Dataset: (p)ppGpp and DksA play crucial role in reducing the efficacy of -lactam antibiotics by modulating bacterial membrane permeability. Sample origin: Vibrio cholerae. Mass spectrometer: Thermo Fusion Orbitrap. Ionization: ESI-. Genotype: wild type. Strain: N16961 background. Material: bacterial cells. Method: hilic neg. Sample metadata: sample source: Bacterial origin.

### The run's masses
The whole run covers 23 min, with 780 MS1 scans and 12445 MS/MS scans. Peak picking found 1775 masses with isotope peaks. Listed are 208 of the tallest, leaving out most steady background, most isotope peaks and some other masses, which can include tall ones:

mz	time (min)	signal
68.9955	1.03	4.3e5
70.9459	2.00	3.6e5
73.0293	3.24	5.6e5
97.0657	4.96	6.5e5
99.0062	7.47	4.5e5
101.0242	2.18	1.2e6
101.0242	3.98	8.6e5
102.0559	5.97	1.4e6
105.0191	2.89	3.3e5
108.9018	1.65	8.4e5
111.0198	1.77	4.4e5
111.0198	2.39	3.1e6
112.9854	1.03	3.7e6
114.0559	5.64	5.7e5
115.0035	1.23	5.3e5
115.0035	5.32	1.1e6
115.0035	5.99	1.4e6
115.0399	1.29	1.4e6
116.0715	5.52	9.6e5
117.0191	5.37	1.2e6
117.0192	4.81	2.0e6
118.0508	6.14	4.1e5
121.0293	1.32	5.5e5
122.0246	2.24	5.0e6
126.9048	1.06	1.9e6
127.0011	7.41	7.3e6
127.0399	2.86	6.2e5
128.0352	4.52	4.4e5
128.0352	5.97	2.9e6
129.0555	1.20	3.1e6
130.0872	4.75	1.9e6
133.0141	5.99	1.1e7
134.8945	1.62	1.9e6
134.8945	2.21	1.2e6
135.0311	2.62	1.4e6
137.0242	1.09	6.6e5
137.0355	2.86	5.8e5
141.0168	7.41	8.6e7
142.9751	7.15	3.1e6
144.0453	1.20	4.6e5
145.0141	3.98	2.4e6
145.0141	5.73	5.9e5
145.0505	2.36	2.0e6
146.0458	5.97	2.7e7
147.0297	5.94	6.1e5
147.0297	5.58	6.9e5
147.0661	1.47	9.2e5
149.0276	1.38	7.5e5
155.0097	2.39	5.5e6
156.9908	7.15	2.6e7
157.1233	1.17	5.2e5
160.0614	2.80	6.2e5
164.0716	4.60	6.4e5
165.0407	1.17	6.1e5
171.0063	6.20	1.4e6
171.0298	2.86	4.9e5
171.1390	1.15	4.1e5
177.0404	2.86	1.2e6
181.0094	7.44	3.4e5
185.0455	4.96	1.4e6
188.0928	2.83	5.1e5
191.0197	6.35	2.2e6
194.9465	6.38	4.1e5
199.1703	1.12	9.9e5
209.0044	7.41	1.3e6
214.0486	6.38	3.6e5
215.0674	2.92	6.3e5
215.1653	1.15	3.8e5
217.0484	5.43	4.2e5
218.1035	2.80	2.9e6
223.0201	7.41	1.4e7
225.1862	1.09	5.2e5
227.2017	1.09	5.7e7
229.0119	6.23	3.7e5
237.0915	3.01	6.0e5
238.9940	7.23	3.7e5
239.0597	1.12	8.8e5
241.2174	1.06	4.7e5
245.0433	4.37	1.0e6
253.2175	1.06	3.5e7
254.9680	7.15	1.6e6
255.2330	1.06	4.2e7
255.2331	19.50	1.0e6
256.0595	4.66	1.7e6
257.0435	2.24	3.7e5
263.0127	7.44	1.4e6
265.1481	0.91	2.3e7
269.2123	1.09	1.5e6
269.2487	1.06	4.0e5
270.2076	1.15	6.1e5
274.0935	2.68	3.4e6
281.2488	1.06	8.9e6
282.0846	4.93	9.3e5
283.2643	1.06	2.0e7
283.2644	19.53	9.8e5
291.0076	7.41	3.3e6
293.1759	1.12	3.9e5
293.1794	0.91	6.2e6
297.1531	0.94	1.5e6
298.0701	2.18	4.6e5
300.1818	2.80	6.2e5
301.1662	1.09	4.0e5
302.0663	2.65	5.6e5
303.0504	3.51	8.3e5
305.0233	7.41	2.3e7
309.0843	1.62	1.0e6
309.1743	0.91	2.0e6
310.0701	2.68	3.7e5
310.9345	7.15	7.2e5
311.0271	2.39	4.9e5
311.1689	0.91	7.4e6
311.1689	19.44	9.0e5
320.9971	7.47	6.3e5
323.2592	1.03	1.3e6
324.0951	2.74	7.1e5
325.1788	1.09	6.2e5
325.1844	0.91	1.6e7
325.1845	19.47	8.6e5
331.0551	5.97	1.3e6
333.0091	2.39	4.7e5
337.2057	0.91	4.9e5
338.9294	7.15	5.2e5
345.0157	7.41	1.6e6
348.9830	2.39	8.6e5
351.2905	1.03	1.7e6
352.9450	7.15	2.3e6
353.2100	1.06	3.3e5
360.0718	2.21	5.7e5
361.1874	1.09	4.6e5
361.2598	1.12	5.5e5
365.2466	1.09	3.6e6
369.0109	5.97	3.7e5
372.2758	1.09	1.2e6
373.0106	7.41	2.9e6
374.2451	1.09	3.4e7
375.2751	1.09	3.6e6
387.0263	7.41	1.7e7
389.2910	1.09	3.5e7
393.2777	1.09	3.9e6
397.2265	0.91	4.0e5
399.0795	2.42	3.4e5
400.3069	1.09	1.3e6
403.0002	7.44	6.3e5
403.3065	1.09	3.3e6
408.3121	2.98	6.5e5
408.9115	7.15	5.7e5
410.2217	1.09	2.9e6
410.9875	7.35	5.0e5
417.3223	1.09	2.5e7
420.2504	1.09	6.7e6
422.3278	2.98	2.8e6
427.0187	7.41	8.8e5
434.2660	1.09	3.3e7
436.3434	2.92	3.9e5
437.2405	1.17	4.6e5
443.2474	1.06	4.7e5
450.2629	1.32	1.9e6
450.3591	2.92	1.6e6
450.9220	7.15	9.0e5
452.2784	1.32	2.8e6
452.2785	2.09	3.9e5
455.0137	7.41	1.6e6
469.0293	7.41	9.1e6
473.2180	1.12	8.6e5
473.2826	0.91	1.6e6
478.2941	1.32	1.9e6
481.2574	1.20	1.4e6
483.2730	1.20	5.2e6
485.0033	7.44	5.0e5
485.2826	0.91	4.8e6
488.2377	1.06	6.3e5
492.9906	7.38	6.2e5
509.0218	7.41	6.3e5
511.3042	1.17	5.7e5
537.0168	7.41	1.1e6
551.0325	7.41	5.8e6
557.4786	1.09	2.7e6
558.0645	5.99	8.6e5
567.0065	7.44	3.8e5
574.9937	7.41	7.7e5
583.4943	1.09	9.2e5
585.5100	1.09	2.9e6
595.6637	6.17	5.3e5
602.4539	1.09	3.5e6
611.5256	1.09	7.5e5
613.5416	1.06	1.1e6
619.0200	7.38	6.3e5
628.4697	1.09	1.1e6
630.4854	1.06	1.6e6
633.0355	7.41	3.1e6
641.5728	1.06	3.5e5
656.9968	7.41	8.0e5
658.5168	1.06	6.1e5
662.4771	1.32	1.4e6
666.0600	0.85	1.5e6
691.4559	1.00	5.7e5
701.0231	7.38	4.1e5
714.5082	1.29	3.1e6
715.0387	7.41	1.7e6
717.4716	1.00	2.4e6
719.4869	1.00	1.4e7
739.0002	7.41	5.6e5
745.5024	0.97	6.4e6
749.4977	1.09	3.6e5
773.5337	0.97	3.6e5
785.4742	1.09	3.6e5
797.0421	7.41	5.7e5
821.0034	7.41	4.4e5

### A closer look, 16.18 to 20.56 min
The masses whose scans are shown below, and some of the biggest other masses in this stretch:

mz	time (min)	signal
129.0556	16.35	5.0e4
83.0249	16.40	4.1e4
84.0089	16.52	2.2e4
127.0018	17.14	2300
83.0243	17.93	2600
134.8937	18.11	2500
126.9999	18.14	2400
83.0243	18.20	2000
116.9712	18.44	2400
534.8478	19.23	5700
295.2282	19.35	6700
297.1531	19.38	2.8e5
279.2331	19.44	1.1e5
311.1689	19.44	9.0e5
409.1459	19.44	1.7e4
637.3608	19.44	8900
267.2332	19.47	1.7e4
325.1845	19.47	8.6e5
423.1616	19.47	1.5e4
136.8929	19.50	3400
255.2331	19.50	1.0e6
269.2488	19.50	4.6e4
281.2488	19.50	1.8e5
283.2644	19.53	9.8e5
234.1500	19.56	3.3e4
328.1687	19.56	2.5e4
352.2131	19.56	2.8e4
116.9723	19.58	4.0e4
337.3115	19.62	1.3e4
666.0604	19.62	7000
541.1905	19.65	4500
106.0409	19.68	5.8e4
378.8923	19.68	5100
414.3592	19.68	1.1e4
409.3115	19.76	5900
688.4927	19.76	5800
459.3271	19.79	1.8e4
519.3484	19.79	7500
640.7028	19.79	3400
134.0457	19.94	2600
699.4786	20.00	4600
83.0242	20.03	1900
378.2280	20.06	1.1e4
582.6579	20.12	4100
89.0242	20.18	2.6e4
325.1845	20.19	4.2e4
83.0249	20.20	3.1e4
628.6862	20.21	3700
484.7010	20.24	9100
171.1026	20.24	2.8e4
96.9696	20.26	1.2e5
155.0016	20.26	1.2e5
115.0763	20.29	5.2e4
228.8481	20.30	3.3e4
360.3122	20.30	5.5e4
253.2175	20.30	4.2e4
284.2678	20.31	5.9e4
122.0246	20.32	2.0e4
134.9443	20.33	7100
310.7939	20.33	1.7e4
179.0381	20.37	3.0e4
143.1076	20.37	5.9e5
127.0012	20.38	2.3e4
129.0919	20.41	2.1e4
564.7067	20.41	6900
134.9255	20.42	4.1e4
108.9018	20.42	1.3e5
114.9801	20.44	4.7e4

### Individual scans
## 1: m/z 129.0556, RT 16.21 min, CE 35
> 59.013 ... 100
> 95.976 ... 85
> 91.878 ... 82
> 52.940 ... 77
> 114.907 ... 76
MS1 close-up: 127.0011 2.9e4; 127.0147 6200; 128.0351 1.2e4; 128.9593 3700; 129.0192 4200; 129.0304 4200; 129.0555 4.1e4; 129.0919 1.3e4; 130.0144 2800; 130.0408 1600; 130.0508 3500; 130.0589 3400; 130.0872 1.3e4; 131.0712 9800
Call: The ion is C6H9O3-. A better scan would help confirm this. Some main peaks are unassigned, so the spectrum may be mixed.

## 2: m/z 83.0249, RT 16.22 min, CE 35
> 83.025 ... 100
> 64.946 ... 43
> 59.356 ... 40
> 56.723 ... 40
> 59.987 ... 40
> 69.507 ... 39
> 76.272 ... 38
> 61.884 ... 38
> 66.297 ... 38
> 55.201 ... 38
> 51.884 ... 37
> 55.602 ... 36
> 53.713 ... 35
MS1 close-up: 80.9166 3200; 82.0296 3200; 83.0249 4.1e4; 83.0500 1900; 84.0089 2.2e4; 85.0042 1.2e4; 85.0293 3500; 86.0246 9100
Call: Ion formula probably C3H3N2O-. A better scan would help confirm this. Some main peaks are unassigned, so the spectrum may be mixed.

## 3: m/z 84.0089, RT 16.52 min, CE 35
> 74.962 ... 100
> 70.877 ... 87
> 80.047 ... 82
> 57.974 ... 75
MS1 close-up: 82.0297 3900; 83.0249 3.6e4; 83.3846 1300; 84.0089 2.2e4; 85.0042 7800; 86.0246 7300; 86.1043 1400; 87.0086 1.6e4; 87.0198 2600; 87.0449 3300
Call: Likely inorganic or metal-containing ion. (p = 0.65)

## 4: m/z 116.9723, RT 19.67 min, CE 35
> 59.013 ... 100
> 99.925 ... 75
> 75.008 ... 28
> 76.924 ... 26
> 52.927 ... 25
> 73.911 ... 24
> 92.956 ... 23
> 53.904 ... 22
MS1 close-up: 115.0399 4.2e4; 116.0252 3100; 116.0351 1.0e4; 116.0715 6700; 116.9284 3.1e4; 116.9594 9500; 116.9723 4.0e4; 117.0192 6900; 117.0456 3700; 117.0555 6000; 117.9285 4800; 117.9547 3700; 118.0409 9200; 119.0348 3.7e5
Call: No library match. No formula scored well. The spectrum may be mixed.

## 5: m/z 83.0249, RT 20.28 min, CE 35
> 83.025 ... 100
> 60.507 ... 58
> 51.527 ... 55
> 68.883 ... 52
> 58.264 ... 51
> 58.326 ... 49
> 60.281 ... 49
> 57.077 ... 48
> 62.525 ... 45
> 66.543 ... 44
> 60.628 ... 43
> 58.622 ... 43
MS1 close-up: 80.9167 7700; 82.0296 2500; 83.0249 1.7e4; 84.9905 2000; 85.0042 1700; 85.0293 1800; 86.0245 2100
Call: Ion formula probably C3H3N2O-. A better scan would help confirm this. Some main peaks are unassigned, so the spectrum may be mixed.

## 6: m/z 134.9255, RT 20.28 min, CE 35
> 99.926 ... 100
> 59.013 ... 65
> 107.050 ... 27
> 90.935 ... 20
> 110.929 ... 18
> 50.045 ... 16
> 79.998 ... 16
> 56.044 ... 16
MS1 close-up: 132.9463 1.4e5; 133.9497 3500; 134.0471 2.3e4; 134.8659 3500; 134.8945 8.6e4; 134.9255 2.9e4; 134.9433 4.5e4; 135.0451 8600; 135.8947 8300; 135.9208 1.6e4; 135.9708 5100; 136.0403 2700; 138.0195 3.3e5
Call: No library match. No formula scored well. The spectrum may be mixed.

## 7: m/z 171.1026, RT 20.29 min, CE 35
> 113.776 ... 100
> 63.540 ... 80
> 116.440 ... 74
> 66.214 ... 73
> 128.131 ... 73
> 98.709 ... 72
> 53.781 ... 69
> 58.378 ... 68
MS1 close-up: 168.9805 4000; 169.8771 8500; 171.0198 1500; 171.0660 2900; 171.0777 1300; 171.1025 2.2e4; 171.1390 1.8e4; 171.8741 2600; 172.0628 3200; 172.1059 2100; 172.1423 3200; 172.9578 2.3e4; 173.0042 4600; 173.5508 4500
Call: Ion formula probably C9H15O3-. A better scan would help confirm this. Some main peaks are unassigned, so the spectrum may be mixed. The spectrum may be mixed.

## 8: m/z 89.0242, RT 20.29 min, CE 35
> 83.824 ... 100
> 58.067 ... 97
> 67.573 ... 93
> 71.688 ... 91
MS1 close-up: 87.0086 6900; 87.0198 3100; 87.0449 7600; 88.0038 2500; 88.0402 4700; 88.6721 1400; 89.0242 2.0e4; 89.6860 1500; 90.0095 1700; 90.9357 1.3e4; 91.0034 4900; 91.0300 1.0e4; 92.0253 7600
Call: The ion is C3H5O3-. Possibly formed in the source. Some main peaks are unassigned, so the spectrum may be mixed.

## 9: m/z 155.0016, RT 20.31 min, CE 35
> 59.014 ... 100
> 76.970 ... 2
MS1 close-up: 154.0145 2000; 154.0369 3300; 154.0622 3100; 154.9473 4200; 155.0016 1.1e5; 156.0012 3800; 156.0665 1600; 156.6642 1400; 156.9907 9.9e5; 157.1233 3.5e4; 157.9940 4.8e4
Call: Ion formula probably C3H7O5S-. This spectrum alone may not be enough to confirm it. (p = 0.79).
Peaks: 59.014 C2H3O2- loss of CH4O3S
Chance of each structure for C3H8O5S [M-H]-: LLQ, O=S(=O)(O)CC(O)CO, p=0.45 | 2,2-dihydroxypropane-1-sulfonic acid, CC(O)(O)CS(=O)(=O)O, p=0.03 | other, p=0.52

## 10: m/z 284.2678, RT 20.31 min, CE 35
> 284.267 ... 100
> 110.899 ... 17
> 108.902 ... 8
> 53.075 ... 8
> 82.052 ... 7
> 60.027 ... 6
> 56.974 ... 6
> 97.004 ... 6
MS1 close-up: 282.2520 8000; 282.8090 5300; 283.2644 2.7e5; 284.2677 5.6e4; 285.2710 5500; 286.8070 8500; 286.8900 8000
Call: The ion is C18H35O2-. What was isolated is the M+1 isotope of that ion.

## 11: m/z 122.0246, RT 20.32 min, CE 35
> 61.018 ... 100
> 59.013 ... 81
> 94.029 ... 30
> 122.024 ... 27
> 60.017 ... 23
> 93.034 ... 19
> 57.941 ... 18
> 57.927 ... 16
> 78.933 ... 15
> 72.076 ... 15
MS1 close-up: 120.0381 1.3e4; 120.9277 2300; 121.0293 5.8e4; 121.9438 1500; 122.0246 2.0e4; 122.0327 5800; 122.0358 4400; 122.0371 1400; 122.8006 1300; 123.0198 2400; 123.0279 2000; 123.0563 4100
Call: Ion C6H4NO2-, likely [M-H]- of C6H5NO2; structure open.

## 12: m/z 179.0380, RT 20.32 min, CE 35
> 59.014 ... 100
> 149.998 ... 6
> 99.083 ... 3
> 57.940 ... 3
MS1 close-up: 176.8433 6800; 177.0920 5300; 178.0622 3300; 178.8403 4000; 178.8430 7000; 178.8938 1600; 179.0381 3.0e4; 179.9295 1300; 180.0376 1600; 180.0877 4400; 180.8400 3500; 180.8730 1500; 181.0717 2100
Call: Ion C6H11O4S-, likely [M-H]- of C6H12O4S; structure open. A better scan would help confirm this. (p = 0.84).
Peaks: 59.014 C2H3O2- loss of C4H8O2S

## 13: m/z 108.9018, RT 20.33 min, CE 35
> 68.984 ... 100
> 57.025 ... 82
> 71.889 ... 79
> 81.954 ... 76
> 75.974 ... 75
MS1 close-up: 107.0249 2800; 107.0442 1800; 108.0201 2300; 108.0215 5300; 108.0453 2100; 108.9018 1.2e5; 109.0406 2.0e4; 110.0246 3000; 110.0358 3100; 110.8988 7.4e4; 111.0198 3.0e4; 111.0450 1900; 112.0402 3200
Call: Likely inorganic or metal-containing ion. (p = 0.65)

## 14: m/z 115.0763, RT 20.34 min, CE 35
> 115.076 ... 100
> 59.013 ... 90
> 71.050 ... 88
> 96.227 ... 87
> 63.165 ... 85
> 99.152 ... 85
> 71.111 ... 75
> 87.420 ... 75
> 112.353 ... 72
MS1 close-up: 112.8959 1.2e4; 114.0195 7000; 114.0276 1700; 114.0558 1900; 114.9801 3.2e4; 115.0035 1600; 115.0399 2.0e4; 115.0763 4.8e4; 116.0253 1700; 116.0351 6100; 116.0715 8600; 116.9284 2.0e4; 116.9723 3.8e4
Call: Ion C6H11O2-, likely [M-H]- of C6H12O2; structure open. Some main peaks are unassigned, so the spectrum may be mixed. The spectrum may be mixed.

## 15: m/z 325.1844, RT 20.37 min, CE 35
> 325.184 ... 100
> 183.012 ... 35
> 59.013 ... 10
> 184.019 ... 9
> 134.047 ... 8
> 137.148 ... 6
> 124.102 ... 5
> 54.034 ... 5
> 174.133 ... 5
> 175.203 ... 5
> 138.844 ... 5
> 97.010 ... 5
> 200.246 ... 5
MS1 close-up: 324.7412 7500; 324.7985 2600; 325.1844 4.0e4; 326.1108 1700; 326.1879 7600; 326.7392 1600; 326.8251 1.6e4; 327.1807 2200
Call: Ion C18H29O3S-, likely [M-H]- of C18H30O3S; structure open. A better scan would help confirm this. (p = 0.83).
Peaks: 325.184 C18H29O3S- precursor | 184.019 C8H8O3S-• | 183.012 C8H7O3S- loss of C10H22 | 59.013 C2H3O2-
Chance of each structure for C18H30O3S [M-H]-: Dodecylbenzenesulfonic acid, CCCCCCCCCCCCc1ccc(S(=O)(=O)O)cc1, p=0.26 | 4-dodecan-3-ylbenzenesulfonic acid, CCCCCCCCCC(CC)c1ccc(S(=O)(=O)O)cc1, p=0.07 | other, p=0.67

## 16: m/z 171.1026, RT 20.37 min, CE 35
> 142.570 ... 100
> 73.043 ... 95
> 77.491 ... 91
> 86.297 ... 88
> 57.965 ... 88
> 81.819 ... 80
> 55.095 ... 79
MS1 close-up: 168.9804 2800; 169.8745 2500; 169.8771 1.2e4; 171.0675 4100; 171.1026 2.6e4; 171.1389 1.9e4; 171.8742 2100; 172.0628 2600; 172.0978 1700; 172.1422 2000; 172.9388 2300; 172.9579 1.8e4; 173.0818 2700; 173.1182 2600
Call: Ion formula probably C9H15O3-. A better scan would help confirm this. Some main peaks are unassigned, so the spectrum may be mixed.

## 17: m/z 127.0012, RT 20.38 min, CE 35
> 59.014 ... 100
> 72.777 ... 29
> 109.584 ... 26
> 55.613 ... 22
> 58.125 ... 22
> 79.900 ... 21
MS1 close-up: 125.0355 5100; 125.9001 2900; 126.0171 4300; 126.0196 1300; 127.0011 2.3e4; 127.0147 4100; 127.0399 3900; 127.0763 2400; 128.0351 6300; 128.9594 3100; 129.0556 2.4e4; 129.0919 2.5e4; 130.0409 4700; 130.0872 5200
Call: Ion C5H3O4-, likely [M-H]- of C5H4O4; structure open. Some main peaks are unassigned, so the spectrum may be mixed.

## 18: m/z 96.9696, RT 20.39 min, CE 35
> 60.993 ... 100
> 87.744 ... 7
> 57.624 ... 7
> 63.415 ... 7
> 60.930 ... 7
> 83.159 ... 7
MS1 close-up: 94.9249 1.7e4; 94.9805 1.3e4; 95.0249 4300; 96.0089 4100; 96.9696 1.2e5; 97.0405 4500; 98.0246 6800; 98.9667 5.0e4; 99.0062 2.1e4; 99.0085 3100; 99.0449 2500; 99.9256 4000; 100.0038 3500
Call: Ion formula probably CH2ClO3-. A better scan would help confirm this. (p = 0.86).
Peaks: 60.993 CHO3- loss of HCl

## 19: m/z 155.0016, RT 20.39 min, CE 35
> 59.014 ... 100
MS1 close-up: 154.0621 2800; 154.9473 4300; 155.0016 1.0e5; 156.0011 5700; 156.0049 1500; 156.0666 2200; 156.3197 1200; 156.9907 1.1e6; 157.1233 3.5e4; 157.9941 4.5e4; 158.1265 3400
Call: Ion formula probably C3H7O5S-. This spectrum alone may not be enough to confirm it. (p = 0.78).
Peaks: 59.014 C2H3O2- loss of CH4O3S
Chance of each structure for C3H8O5S [M-H]-: LLQ, O=S(=O)(O)CC(O)CO, p=0.45 | 2,2-dihydroxypropane-1-sulfonic acid, CC(O)(O)CS(=O)(=O)O, p=0.03 | other, p=0.52

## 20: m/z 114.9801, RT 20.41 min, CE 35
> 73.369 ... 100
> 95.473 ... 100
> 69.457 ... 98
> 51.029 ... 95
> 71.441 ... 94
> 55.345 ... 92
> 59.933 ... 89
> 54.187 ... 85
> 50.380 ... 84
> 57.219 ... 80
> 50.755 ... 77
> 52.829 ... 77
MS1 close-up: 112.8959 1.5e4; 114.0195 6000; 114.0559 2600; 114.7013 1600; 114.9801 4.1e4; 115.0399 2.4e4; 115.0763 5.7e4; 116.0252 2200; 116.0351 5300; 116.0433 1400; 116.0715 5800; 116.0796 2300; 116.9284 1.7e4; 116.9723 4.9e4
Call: Ion formula probably CH4ClO4-. Another ion of the same compound would help confirm this. Some main peaks are unassigned, so the spectrum may be mixed. The spectrum may be mixed.

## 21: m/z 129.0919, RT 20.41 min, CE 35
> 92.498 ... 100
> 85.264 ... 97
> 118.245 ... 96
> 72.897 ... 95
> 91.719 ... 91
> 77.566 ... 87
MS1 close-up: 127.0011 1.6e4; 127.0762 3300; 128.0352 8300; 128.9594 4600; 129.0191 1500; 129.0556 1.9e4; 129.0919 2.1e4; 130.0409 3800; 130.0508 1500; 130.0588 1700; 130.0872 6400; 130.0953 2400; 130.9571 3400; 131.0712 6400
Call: Ion formula probably C7H13O2-. A better scan would help confirm this. Some main peaks are unassigned, so the spectrum may be mixed. The spectrum may be mixed.

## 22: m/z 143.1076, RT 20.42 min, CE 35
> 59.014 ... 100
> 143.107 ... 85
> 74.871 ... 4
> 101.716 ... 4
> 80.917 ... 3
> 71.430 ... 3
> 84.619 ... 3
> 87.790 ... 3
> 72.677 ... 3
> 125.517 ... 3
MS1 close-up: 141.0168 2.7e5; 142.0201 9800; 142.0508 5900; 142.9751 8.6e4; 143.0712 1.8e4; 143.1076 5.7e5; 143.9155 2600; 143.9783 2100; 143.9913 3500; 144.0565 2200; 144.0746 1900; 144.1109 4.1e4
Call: Ion C8H15O2-, likely [M-H]- of C8H16O2; structure open. (p = 0.85).
Peaks: 143.107 C8H15O2- precursor | 59.014 C2H3O2- loss of C6H12
Chance of each structure for C8H16O2 [M-H]-: octanoate, CCCCCCCC(=O)O, p=0.27 | Hexyl acetate, CCCCCCOC(C)=O, p=0.06 | other, p=0.67

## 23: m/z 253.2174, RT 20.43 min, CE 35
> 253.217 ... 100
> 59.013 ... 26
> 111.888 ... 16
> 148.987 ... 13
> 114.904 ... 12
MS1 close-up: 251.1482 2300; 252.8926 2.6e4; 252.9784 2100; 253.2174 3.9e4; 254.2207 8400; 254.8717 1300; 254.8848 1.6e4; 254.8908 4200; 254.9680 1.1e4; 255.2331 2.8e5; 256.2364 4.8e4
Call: Ion formula probably C16H29O2-.

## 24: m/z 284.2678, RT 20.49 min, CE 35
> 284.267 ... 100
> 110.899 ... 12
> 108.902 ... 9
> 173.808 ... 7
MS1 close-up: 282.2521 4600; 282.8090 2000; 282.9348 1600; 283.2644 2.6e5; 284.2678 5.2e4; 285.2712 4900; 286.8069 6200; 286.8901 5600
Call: Ion formula probably C18H35O2-. What was isolated is the M+1 isotope of that ion.

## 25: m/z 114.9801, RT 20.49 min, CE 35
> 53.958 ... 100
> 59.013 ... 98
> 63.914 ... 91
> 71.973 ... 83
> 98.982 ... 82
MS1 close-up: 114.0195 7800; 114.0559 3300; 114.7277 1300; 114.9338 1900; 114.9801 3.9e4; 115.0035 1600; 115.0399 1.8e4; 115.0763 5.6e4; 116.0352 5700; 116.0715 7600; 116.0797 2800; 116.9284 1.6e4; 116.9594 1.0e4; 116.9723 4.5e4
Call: Likely inorganic or metal-containing ion. (p = 0.65) The spectrum may be mixed.

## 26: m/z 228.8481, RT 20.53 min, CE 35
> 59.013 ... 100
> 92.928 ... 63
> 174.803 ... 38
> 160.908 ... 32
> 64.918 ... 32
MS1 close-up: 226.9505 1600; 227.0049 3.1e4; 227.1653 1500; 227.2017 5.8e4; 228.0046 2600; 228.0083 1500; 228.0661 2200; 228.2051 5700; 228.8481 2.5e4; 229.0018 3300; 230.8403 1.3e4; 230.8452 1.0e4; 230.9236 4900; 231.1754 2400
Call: Likely inorganic or metal-containing ion. (p = 0.65)

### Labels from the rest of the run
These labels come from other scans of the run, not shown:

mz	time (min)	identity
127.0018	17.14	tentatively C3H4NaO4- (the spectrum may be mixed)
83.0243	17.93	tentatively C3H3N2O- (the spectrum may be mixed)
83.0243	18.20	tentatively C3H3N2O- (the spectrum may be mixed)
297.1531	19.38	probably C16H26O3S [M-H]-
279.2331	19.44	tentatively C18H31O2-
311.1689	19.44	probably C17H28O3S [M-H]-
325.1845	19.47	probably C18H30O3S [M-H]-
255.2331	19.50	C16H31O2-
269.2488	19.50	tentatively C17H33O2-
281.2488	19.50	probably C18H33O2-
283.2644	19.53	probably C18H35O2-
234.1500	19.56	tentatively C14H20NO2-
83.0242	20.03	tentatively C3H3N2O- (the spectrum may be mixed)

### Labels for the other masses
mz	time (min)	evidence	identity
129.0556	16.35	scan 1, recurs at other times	probably C6H9O3- (the spectrum may be mixed) (perhaps background, or a peak's tail)
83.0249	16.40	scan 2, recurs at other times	tentatively C3H3N2O- (the spectrum may be mixed) (perhaps background, or a peak's tail)
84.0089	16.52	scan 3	probably an inorganic or metal-containing ion
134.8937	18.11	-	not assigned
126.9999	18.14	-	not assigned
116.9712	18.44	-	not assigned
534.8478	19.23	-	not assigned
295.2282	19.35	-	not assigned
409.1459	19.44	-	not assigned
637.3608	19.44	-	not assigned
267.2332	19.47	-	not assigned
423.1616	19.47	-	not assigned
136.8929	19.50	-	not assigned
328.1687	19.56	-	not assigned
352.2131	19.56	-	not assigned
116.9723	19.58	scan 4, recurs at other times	not assigned (perhaps background, or a peak's tail)
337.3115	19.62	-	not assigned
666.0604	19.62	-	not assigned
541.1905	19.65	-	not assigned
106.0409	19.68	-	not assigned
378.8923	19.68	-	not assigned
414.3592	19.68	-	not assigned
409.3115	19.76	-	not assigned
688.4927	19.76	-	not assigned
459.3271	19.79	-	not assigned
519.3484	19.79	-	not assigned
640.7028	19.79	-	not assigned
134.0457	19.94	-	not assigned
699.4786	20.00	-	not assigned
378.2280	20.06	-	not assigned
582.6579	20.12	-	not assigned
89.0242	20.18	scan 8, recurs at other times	probably C3H5O3- (the spectrum may be mixed) (perhaps background, or a peak's tail)
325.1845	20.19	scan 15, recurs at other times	probably C18H30O3S [M-H]- (perhaps background, or a peak's tail)
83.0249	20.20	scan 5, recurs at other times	tentatively C3H3N2O- (the spectrum may be mixed) (perhaps background, or a peak's tail)
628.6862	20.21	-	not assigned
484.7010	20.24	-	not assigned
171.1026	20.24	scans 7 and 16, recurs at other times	tentatively C9H15O3- (the spectrum may be mixed) (perhaps background, or a peak's tail)
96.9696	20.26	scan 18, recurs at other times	tentatively CH2ClO3- (perhaps background, or a peak's tail)
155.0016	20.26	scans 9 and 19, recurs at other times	tentatively C3H7O5S- (perhaps background, or a peak's tail)
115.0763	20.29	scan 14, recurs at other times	probably C6H12O2 [M-H]- (the spectrum may be mixed) (perhaps background, or a peak's tail)
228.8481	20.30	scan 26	probably an inorganic or metal-containing ion
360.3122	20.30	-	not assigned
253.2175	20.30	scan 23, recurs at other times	tentatively C16H29O2- (perhaps background, or a peak's tail)
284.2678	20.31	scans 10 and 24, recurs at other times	perhaps an isotope peak of C18H35O2- (perhaps background, or a peak's tail)
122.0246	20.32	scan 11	probably C6H5NO2 [M-H]-
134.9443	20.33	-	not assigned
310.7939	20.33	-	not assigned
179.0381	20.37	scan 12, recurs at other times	probably C6H12O4S [M-H]- (perhaps background, or a peak's tail)
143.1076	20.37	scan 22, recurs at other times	probably C8H16O2 [M-H]- (perhaps background, or a peak's tail)
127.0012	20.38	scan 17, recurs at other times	probably C5H4O4 [M-H]- (the spectrum may be mixed) (perhaps background, or a peak's tail)
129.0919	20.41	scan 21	tentatively C7H13O2- (the spectrum may be mixed)
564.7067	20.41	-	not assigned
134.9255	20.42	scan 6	not assigned
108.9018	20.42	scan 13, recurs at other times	probably an inorganic or metal-containing ion (perhaps background, or a peak's tail)
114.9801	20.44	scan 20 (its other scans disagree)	tentatively CH4ClO4- (the spectrum may be mixed)